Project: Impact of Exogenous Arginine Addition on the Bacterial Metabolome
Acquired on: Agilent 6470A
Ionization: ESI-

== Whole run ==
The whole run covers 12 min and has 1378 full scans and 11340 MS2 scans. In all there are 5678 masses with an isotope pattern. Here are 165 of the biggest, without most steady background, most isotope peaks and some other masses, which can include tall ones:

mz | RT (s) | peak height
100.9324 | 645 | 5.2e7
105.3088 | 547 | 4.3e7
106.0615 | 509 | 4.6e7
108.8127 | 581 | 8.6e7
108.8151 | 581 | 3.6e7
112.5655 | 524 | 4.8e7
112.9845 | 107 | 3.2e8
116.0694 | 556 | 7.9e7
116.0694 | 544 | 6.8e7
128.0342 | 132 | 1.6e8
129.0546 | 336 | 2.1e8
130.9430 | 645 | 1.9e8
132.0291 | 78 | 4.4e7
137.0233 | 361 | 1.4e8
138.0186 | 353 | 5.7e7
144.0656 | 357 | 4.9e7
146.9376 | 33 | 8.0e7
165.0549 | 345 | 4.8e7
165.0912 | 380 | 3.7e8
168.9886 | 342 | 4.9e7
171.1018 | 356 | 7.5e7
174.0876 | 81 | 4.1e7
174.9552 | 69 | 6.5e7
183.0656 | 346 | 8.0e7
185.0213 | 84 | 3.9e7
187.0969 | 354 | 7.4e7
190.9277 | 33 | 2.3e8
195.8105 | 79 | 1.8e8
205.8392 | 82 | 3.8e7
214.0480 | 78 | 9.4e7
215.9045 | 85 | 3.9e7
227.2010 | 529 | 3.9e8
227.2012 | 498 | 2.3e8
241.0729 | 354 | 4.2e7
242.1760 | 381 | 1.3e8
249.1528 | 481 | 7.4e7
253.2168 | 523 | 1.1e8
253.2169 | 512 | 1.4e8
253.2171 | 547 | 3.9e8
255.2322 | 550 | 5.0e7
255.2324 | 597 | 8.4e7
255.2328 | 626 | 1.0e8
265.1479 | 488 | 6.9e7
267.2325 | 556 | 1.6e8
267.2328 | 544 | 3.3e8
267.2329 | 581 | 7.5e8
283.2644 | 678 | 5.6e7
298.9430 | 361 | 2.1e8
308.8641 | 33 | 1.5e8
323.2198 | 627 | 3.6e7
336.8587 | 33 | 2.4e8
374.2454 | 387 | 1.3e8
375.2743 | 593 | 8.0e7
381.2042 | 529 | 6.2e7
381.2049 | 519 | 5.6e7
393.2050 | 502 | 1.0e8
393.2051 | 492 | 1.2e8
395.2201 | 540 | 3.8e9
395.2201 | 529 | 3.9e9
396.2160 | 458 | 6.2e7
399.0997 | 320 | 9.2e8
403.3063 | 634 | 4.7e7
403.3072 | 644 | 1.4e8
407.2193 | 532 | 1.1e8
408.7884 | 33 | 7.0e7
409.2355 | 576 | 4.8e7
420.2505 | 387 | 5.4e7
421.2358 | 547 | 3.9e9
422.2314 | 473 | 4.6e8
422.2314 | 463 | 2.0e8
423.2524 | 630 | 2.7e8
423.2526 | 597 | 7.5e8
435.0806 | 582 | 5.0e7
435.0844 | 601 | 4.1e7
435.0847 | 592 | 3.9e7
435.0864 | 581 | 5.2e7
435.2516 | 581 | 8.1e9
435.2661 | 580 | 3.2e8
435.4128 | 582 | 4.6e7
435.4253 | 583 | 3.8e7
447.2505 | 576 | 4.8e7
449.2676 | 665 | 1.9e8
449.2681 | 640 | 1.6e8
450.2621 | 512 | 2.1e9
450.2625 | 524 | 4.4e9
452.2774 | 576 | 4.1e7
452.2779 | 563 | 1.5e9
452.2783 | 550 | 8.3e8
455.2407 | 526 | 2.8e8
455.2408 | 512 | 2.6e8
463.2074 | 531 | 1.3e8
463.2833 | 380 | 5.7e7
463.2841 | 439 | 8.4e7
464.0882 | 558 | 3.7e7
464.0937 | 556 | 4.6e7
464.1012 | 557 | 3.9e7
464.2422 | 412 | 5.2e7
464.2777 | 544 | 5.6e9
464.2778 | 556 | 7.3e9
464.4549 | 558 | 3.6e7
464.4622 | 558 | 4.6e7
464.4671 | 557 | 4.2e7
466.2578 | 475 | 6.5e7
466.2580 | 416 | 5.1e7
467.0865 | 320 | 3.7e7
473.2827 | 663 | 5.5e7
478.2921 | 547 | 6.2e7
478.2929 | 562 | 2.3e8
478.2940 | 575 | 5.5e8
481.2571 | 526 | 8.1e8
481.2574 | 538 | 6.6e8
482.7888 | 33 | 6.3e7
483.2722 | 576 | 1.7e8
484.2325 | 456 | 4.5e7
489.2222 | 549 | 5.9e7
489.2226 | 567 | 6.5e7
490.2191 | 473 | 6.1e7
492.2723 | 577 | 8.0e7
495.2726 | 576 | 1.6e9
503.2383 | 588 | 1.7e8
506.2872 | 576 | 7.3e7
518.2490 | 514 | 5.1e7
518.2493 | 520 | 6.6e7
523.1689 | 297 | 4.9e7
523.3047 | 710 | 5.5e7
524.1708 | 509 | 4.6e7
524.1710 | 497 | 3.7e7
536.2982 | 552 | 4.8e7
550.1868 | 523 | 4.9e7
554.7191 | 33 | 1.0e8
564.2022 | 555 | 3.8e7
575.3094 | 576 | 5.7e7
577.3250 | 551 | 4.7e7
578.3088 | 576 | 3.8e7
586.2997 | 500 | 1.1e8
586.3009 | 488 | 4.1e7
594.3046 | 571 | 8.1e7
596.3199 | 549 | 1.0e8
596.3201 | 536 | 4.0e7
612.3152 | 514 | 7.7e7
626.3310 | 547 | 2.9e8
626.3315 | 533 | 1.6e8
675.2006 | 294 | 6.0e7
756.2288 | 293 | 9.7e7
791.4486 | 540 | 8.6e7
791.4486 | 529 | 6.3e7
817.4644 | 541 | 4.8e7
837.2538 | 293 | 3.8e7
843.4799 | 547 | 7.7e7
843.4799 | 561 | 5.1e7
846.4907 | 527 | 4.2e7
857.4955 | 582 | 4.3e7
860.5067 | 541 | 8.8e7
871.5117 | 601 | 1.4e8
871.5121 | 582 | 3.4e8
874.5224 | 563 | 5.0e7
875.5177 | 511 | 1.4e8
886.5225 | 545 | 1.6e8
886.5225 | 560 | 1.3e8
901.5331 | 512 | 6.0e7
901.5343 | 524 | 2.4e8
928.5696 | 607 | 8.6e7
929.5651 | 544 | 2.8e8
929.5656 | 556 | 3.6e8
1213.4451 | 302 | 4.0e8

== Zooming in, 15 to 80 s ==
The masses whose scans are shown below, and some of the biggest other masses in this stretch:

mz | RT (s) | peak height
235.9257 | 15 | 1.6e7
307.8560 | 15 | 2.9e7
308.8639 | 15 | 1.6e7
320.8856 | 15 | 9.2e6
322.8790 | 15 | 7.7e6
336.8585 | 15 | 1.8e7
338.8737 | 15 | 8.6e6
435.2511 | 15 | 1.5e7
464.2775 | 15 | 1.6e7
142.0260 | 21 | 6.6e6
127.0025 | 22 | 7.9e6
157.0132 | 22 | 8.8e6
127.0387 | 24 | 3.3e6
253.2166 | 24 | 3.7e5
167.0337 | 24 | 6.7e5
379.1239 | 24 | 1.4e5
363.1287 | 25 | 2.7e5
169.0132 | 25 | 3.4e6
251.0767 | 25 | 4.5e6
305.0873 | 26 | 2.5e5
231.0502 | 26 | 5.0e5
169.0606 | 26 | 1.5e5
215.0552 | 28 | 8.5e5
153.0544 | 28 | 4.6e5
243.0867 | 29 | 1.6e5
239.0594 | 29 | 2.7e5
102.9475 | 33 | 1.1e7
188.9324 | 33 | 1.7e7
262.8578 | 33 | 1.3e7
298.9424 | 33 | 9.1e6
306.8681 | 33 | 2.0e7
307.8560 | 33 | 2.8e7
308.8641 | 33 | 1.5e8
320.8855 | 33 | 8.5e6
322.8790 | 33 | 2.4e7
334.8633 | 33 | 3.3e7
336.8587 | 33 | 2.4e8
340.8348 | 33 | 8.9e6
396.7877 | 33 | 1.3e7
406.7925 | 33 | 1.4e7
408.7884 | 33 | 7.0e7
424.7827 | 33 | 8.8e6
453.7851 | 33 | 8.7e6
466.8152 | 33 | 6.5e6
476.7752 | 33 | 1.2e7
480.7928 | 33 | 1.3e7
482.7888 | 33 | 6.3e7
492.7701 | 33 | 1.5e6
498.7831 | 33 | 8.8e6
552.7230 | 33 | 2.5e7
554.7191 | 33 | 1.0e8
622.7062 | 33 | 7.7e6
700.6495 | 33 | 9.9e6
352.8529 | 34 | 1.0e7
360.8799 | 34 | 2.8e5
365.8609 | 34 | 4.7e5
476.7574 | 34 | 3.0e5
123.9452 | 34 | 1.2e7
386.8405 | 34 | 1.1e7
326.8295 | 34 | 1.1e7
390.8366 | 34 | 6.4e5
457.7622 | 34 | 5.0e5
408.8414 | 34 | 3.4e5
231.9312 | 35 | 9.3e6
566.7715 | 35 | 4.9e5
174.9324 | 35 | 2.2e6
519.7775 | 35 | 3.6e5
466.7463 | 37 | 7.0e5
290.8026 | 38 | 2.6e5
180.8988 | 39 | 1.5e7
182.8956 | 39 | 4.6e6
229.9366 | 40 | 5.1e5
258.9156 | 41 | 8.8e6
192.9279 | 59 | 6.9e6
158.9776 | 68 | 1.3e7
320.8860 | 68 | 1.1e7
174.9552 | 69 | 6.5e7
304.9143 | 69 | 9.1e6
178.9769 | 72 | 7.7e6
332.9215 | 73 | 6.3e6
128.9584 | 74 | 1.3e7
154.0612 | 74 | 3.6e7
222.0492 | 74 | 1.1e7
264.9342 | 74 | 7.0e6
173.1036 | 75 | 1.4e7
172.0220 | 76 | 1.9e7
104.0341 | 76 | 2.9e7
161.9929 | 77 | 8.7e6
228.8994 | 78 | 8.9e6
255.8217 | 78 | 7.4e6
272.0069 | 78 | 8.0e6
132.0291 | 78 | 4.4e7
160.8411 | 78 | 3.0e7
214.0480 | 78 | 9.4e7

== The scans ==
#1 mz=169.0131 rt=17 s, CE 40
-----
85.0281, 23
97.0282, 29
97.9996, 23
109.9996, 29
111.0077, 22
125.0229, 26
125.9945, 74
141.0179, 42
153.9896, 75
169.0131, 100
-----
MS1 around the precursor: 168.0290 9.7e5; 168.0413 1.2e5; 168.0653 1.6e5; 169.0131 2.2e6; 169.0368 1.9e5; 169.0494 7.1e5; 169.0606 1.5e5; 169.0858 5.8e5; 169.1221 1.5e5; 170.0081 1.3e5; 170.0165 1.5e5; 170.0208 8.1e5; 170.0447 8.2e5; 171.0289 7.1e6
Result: Composition C7H5O5-; not identified further.
Assigned peaks:
  169.0131 precursor
  141.0179 C6H5O4- (CO lost)
  125.0229 C6H5O3- (CO2 lost)
  111.0077 C5H3O3- (C2H2O2 lost)
  97.9996 C4H2O3-•
  97.0282 C5H5O2- (C2O3 lost)
  85.0281 C4H5O2- (C3O3 lost)

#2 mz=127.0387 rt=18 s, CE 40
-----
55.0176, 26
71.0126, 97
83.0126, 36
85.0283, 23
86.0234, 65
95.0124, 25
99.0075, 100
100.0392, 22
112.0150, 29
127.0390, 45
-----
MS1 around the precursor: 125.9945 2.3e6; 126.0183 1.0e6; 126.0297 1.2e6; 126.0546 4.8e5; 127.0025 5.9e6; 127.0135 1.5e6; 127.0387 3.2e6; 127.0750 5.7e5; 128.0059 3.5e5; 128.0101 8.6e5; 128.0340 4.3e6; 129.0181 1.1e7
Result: Composition C6H7O3-; not identified further.
Assigned peaks:
  127.0390 precursor
  112.0150 C5H4O3-•
  99.0075 C4H3O3- (C2H4 lost)
  95.0124 C5H3O2- (CH4O lost)
  85.0283 C4H5O2- (C2H2O lost)
  83.0126 C4H3O2- (C2H4O lost)
  71.0126 C3H3O2- (C3H4O lost)
  55.0176 C3H3O- (C3H4O2 lost)

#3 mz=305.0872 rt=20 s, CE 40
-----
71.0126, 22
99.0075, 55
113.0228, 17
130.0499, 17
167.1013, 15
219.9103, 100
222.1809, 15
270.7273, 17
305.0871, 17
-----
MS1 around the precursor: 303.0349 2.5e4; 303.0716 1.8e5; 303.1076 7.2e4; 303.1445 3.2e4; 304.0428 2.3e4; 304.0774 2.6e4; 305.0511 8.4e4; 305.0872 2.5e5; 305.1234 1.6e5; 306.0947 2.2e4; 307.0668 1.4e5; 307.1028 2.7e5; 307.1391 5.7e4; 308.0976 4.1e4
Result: Formula: undetermined. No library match.

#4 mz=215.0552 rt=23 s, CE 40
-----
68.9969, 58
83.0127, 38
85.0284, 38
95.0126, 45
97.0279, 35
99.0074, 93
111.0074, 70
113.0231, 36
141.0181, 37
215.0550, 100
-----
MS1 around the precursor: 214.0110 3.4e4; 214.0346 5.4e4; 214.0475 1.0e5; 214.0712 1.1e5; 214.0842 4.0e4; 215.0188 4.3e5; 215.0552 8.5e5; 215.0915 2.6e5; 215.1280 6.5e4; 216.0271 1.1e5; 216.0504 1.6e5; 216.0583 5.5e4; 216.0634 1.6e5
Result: Ion formula probably C9H11O6-.
Assigned peaks:
  215.0550 precursor
  141.0181 C6H5O4- (C3H6O2 lost)
  113.0231 C5H5O3-
  111.0074 C5H3O3-
  99.0074 C4H3O3-
  97.0279 C5H5O2-
  95.0126 C5H3O2-
  85.0284 C4H5O2-
  83.0127 C4H3O2-
  68.9969 C3HO2-

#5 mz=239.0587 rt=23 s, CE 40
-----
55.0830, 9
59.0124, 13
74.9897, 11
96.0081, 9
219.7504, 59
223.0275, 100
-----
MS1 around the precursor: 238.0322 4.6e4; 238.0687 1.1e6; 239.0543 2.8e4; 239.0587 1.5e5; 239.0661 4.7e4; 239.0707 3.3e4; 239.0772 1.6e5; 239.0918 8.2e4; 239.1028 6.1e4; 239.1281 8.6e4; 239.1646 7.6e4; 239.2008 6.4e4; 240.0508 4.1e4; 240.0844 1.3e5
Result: Ion formula probably C8H13O8-. The selected precursor is its M+2 isotope peak. The spectrum may be mixed.

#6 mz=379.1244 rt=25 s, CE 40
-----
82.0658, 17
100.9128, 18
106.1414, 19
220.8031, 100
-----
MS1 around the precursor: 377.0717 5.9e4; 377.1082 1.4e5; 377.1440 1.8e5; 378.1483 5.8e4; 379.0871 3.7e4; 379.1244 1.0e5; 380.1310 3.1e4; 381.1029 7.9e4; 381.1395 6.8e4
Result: Ion formula probably C15H23O11-. This ion alone may not settle the call. Some main peaks are unassigned, so the spectrum may be mixed.

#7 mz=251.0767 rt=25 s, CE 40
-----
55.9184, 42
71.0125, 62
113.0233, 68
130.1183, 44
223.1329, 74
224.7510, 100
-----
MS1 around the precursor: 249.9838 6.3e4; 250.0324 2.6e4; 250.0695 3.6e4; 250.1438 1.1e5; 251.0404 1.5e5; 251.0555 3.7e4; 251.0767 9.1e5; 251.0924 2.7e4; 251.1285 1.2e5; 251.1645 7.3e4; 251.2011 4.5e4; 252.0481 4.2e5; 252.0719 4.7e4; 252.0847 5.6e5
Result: Ion formula probably C9H15O8-. This scan alone may not settle the call.

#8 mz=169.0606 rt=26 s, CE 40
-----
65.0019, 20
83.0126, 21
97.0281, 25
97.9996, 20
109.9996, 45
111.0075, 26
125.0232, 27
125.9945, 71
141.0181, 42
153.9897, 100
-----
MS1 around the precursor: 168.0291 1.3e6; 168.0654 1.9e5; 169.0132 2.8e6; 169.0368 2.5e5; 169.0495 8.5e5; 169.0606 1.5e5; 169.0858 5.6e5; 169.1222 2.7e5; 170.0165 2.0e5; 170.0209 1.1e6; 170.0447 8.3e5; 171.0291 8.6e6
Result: Ion formula probably C7H9N2O3-. The call may need more than this one scan. The spectrum may be mixed.
Assigned peaks:
  125.0232 C6H5O3- (CH4N2 lost)
  111.0075 C5H3O3- (C2H6N2 lost)
  97.9996 C4H2O3-•
  97.0281 C5H5O2- (C2H4N2O lost)
  83.0126 C4H3O2- (C3H6N2O lost)
  65.0019 C4HO-

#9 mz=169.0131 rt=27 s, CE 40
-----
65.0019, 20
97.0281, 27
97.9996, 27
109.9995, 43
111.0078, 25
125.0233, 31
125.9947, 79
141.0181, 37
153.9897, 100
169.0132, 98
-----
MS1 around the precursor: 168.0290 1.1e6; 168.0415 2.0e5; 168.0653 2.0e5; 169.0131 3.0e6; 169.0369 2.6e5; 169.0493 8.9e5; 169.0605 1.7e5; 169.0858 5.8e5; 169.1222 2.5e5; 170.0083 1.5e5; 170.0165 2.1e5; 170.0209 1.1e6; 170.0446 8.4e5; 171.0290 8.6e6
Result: Composition C7H5O5-; not identified further.
Assigned peaks:
  169.0132 precursor
  141.0181 C6H5O4- (CO lost)
  125.0233 C6H5O3- (CO2 lost)
  111.0078 C5H3O3- (C2H2O2 lost)
  97.9996 C4H2O3-•
  97.0281 C5H5O2- (C2O3 lost)
  65.0019 C4HO-

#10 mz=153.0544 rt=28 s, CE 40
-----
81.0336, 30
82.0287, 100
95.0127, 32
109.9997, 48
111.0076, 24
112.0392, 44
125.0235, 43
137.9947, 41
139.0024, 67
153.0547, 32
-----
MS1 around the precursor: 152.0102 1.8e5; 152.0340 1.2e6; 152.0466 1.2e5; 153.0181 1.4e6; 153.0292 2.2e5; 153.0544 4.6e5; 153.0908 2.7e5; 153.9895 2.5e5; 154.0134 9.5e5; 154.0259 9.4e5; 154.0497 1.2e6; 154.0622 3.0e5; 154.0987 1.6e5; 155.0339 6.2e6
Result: Ion formula probably C8H9O3-. This ion alone may not settle the call. The spectrum may be mixed.
Assigned peaks:
  153.0547 precursor
  125.0235 C6H5O3- (C2H4 lost)
  111.0076 C5H3O3- (C3H6 lost)
  95.0127 C5H3O2- (C3H6O lost)
  81.0336 C5H5O- (C3H4O2 lost)

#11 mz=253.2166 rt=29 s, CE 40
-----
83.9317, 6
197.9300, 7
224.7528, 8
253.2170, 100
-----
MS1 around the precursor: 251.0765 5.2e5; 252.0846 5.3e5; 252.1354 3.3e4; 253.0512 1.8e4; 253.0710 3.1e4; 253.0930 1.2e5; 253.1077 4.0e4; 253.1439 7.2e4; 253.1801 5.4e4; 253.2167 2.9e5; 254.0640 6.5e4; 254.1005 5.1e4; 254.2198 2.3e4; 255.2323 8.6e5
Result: Ion formula probably C16H29O2-. This scan alone may not settle the call. The spectrum may be mixed.

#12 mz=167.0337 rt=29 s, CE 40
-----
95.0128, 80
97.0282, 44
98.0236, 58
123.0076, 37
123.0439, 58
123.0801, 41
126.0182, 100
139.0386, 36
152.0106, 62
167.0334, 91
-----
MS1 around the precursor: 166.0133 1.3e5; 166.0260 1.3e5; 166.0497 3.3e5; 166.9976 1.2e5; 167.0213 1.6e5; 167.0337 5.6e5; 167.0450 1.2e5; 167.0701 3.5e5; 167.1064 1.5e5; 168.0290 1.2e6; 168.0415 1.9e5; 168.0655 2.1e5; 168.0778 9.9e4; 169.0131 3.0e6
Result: Ion formula probably C8H7O4-. The spectrum may be mixed.
Assigned peaks:
  167.0334 precursor
  152.0106 C7H4O4-•
  139.0386 C7H7O3- (CO lost)
  123.0439 C7H7O2- (CO2 lost)
  97.0282 C5H5O2- (C3H2O2 lost)
  95.0128 C5H3O2- (C3H4O2 lost)

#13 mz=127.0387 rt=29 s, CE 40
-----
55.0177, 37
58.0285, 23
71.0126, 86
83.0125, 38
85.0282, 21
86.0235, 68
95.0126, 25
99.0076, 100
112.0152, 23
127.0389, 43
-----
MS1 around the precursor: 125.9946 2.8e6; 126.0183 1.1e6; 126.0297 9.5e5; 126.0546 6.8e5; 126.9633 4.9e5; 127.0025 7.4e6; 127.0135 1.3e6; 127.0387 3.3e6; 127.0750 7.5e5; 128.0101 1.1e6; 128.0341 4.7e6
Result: Composition C6H7O3-; not identified further.
Assigned peaks:
  127.0389 precursor
  112.0152 C5H4O3-•
  99.0076 C4H3O3- (C2H4 lost)
  95.0126 C5H3O2- (CH4O lost)
  85.0282 C4H5O2- (C2H2O lost)
  83.0125 C4H3O2- (C2H4O lost)
  71.0126 C3H3O2- (C3H4O lost)
  55.0177 C3H3O- (C3H4O2 lost)

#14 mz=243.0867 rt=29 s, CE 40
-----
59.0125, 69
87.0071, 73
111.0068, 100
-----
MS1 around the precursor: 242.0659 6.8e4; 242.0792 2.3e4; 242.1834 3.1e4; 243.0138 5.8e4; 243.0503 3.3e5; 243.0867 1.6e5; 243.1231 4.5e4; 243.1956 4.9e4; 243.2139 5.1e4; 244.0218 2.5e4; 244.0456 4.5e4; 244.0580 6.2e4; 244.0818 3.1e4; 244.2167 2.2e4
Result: Ion formula probably C11H15O6-. The spectrum may be mixed.

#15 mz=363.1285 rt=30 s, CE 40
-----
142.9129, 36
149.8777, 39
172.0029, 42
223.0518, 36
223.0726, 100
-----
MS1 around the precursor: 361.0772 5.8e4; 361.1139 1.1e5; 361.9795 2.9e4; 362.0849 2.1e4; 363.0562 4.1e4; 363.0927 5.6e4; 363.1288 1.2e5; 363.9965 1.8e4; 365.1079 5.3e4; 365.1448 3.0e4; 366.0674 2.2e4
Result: Ion formula probably C15H23O10-. This scan alone may not settle the call. Some main peaks are unassigned, so the spectrum may be mixed.

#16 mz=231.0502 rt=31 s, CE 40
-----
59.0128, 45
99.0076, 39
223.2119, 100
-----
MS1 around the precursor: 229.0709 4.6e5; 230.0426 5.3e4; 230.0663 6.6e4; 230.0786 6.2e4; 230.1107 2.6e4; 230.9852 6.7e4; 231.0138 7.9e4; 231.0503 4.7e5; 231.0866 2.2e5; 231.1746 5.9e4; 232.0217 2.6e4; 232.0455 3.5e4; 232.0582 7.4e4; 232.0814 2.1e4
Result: Ion formula probably C9H11O7-.

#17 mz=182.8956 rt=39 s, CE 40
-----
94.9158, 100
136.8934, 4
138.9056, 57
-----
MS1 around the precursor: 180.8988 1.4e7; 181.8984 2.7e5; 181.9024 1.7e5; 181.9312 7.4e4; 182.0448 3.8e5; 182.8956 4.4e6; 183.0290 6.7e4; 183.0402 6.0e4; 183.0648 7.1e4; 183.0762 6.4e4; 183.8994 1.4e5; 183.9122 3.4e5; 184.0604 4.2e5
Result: Reads as inorganic or metal-containing ion.

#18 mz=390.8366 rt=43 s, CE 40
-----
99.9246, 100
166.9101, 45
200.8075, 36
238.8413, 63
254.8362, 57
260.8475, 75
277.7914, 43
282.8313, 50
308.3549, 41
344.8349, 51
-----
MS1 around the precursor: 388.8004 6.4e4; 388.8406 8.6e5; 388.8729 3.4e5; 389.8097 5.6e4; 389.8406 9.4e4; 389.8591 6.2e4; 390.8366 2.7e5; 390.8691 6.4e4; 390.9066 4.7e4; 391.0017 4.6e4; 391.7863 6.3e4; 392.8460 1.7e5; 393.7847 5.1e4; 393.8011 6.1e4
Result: Reads as inorganic or metal-containing ion.

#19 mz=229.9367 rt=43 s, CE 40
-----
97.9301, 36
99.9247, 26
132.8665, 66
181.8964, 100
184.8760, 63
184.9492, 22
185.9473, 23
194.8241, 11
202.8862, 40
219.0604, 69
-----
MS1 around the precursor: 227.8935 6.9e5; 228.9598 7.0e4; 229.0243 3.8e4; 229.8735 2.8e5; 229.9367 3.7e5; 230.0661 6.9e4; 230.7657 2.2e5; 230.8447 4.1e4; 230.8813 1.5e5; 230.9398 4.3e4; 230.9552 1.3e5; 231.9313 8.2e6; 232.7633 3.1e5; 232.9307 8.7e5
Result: Reads as inorganic or metal-containing ion.

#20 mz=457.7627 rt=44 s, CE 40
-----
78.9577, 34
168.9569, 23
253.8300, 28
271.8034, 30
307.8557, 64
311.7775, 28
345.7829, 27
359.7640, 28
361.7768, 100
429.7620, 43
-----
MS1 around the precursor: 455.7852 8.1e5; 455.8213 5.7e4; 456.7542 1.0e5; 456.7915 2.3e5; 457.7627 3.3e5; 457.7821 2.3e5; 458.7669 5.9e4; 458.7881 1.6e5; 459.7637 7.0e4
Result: Reads as inorganic or metal-containing ion.

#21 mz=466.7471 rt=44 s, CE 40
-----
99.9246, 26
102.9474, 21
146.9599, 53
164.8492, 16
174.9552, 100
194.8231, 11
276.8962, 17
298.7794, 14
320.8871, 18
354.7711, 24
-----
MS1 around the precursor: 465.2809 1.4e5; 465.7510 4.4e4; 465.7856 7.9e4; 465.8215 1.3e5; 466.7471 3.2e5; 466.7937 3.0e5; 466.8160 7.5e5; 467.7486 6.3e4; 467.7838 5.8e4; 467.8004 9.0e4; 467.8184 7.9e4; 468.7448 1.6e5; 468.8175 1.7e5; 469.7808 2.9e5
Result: Reads as inorganic or metal-containing ion. The spectrum may be mixed.

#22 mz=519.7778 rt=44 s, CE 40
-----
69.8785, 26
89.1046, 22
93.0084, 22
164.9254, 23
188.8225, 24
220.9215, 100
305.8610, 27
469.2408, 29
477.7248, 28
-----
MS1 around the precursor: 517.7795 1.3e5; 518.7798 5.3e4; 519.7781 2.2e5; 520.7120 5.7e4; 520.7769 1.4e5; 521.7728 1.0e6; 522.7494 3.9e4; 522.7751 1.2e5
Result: Reads as inorganic or metal-containing ion.

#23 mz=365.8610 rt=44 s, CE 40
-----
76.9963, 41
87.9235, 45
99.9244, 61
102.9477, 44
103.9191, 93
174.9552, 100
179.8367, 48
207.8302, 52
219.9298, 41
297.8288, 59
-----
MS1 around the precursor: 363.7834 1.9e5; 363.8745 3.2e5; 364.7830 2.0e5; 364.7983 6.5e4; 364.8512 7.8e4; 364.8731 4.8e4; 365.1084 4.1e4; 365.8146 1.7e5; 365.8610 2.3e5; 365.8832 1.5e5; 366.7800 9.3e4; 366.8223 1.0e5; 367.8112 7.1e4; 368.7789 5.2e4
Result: Reads as inorganic or metal-containing ion. The spectrum may be mixed.

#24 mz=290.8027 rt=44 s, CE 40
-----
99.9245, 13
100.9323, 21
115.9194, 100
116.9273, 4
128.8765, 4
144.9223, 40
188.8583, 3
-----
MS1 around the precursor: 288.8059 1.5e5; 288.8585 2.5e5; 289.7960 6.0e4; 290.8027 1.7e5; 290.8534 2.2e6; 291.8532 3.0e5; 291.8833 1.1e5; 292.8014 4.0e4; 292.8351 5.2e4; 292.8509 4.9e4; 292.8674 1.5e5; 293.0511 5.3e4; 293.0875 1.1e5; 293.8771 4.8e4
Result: Reads as inorganic or metal-containing ion. The spectrum may be mixed.

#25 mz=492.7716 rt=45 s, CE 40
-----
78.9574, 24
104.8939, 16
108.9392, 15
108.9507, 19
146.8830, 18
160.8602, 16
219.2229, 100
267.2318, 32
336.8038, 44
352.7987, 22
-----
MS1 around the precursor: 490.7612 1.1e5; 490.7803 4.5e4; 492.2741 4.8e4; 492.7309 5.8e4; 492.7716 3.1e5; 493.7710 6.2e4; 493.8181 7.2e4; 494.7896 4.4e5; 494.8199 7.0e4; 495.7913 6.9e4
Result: Reads as inorganic or metal-containing ion.

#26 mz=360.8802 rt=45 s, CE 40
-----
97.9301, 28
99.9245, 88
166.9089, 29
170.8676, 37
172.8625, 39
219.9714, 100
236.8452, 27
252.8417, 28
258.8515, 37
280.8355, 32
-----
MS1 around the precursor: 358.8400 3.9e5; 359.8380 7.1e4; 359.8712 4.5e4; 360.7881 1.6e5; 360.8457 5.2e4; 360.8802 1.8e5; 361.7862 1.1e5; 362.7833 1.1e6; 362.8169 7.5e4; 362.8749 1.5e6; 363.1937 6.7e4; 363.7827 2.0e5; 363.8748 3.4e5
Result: Reads as inorganic or metal-containing ion. The spectrum may be mixed.

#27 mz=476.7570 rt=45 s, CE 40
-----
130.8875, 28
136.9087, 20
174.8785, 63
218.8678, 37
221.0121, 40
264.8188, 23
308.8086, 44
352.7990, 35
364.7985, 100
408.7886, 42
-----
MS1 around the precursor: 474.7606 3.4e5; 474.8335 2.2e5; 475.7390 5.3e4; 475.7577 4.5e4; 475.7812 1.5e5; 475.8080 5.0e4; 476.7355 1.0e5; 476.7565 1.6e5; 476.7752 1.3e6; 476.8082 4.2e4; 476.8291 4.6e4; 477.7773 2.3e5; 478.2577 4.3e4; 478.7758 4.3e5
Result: Reads as inorganic or metal-containing ion. The spectrum may be mixed.

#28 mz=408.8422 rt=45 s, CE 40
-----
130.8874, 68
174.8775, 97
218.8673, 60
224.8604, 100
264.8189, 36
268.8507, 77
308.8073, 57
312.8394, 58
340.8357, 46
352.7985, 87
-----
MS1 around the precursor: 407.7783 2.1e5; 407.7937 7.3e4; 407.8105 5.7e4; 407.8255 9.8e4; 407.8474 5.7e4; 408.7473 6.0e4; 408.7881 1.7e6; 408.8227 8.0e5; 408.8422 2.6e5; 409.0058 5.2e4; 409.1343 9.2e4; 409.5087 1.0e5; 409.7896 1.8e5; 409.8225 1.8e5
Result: Reads as inorganic or metal-containing ion. The spectrum may be mixed.

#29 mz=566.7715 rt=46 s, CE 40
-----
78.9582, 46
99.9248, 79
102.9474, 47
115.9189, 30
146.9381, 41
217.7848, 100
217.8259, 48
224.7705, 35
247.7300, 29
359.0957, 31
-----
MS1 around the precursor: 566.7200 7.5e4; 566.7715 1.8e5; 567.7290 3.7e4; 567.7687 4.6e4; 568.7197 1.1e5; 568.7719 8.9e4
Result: Reads as inorganic or metal-containing ion.

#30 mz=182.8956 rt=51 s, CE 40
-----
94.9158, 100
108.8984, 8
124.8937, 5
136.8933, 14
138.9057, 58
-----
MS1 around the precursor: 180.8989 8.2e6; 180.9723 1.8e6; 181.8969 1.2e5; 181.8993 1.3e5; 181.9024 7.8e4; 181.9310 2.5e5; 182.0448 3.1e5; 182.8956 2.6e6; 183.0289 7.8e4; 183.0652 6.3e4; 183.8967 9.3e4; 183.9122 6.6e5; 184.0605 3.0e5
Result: Reads as inorganic or metal-containing ion.

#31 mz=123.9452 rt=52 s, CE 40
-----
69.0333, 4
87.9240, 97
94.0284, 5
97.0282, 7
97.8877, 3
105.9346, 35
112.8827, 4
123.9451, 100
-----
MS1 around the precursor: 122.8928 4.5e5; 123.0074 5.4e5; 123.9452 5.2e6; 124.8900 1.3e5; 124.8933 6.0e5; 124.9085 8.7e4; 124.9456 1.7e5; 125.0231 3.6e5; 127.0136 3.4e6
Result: Reads as inorganic or metal-containing ion.

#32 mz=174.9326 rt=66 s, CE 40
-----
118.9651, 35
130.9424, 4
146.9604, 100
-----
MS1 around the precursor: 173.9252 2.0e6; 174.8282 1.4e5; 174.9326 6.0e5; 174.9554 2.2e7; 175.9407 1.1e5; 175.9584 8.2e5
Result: Reads as inorganic or metal-containing ion. This scan alone may not settle the call. The spectrum may be mixed.

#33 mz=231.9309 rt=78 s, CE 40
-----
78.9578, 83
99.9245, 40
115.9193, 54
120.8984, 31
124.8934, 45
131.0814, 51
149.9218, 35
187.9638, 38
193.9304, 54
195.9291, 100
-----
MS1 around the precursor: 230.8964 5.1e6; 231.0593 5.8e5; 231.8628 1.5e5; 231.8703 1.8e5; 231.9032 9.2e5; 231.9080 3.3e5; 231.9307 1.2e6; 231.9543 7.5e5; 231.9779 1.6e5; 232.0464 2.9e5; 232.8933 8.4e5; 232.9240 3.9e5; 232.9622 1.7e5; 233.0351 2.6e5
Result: Reads as inorganic or metal-containing ion. The spectrum may be mixed.

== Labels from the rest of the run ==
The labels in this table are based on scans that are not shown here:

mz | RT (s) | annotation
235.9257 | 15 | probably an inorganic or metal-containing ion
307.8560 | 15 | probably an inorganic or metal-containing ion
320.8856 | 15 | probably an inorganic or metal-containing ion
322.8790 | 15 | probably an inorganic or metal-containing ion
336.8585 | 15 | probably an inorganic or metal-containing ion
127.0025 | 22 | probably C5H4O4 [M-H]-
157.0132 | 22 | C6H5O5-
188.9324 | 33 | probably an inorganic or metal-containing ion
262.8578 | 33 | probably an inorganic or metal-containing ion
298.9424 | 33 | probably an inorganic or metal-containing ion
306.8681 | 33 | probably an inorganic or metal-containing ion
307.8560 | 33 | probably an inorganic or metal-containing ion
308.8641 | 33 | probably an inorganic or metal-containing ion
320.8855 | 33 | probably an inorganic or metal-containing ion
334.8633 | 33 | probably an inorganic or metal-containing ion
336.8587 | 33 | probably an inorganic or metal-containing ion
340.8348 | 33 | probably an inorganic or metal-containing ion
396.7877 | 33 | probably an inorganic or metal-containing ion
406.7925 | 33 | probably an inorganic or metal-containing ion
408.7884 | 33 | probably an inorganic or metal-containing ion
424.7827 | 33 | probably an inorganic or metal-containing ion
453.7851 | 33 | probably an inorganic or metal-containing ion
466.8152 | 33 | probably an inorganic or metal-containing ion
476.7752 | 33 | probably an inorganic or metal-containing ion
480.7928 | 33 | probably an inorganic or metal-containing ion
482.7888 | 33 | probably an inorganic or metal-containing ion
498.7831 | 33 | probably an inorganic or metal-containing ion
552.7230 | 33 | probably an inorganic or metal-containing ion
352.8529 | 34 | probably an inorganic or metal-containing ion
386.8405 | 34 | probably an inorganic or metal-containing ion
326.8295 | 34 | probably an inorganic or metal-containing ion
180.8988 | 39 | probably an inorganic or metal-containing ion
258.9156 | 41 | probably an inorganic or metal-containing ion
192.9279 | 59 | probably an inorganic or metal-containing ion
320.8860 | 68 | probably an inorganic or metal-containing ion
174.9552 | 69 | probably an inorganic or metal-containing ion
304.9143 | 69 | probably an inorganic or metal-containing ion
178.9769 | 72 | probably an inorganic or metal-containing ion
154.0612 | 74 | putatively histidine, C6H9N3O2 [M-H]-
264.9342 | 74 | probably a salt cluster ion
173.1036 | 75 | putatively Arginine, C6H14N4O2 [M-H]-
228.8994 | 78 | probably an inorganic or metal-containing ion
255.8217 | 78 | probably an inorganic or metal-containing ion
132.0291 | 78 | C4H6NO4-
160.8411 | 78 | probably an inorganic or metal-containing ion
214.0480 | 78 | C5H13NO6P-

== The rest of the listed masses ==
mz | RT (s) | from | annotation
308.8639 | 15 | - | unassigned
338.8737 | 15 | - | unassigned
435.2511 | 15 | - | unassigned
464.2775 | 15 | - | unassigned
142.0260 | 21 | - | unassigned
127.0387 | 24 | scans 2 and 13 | C6H7O3-
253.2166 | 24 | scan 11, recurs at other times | tentatively C16H29O2- (the spectrum may be mixed) (perhaps background, or a peak's tail)
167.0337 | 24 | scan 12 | tentatively C8H7O4- (the spectrum may be mixed)
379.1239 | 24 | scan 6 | tentatively C15H23O11- (the spectrum may be mixed)
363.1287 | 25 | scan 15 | tentatively C15H23O10- (the spectrum may be mixed)
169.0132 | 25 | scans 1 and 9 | C7H5O5-
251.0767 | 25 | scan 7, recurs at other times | tentatively C9H15O8- (perhaps background, or a peak's tail)
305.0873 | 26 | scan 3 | unassigned
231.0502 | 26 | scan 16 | tentatively C9H11O7-
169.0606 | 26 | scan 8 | tentatively C7H9N2O3- (the spectrum may be mixed)
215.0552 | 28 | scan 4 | tentatively C9H11O6-
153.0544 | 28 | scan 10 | tentatively C8H9O3- (the spectrum may be mixed)
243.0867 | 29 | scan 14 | tentatively C11H15O6- (the spectrum may be mixed)
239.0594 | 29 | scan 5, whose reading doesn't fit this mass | unassigned
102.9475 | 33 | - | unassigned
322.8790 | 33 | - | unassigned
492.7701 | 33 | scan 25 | probably an inorganic or metal-containing ion
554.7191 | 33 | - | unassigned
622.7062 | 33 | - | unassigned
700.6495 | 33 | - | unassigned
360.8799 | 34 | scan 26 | probably an inorganic or metal-containing ion
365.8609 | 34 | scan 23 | probably an inorganic or metal-containing ion
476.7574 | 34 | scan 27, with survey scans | probably an isotope peak of 474.7603
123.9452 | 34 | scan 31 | probably an inorganic or metal-containing ion
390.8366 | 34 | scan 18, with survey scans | probably an isotope peak of 388.8405
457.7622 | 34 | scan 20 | probably an inorganic or metal-containing ion
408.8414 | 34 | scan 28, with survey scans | probably an isotope peak of 406.8459
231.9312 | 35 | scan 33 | probably an inorganic or metal-containing ion
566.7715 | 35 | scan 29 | probably an inorganic or metal-containing ion
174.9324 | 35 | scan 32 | probably an inorganic or metal-containing ion
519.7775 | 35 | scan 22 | probably an inorganic or metal-containing ion
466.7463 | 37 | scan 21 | probably an inorganic or metal-containing ion
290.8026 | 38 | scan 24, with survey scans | probably an isotope peak of 288.8057
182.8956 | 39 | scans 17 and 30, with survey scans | probably an isotope peak of 180.8988
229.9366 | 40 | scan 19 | probably an inorganic or metal-containing ion
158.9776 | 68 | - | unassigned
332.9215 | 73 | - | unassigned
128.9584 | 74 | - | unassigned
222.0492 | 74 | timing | probably [M-H+HCOONa]- of the molecule that gives 154.0612 (putatively histidine)
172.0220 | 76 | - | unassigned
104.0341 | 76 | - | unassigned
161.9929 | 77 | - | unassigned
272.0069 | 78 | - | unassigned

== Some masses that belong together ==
- At 74 s, 2 masses probably come from one molecule, putatively histidine (C6H9N3O2): 154.0612 [M-H]- and 222.0492 [M-H+HCOONa]-.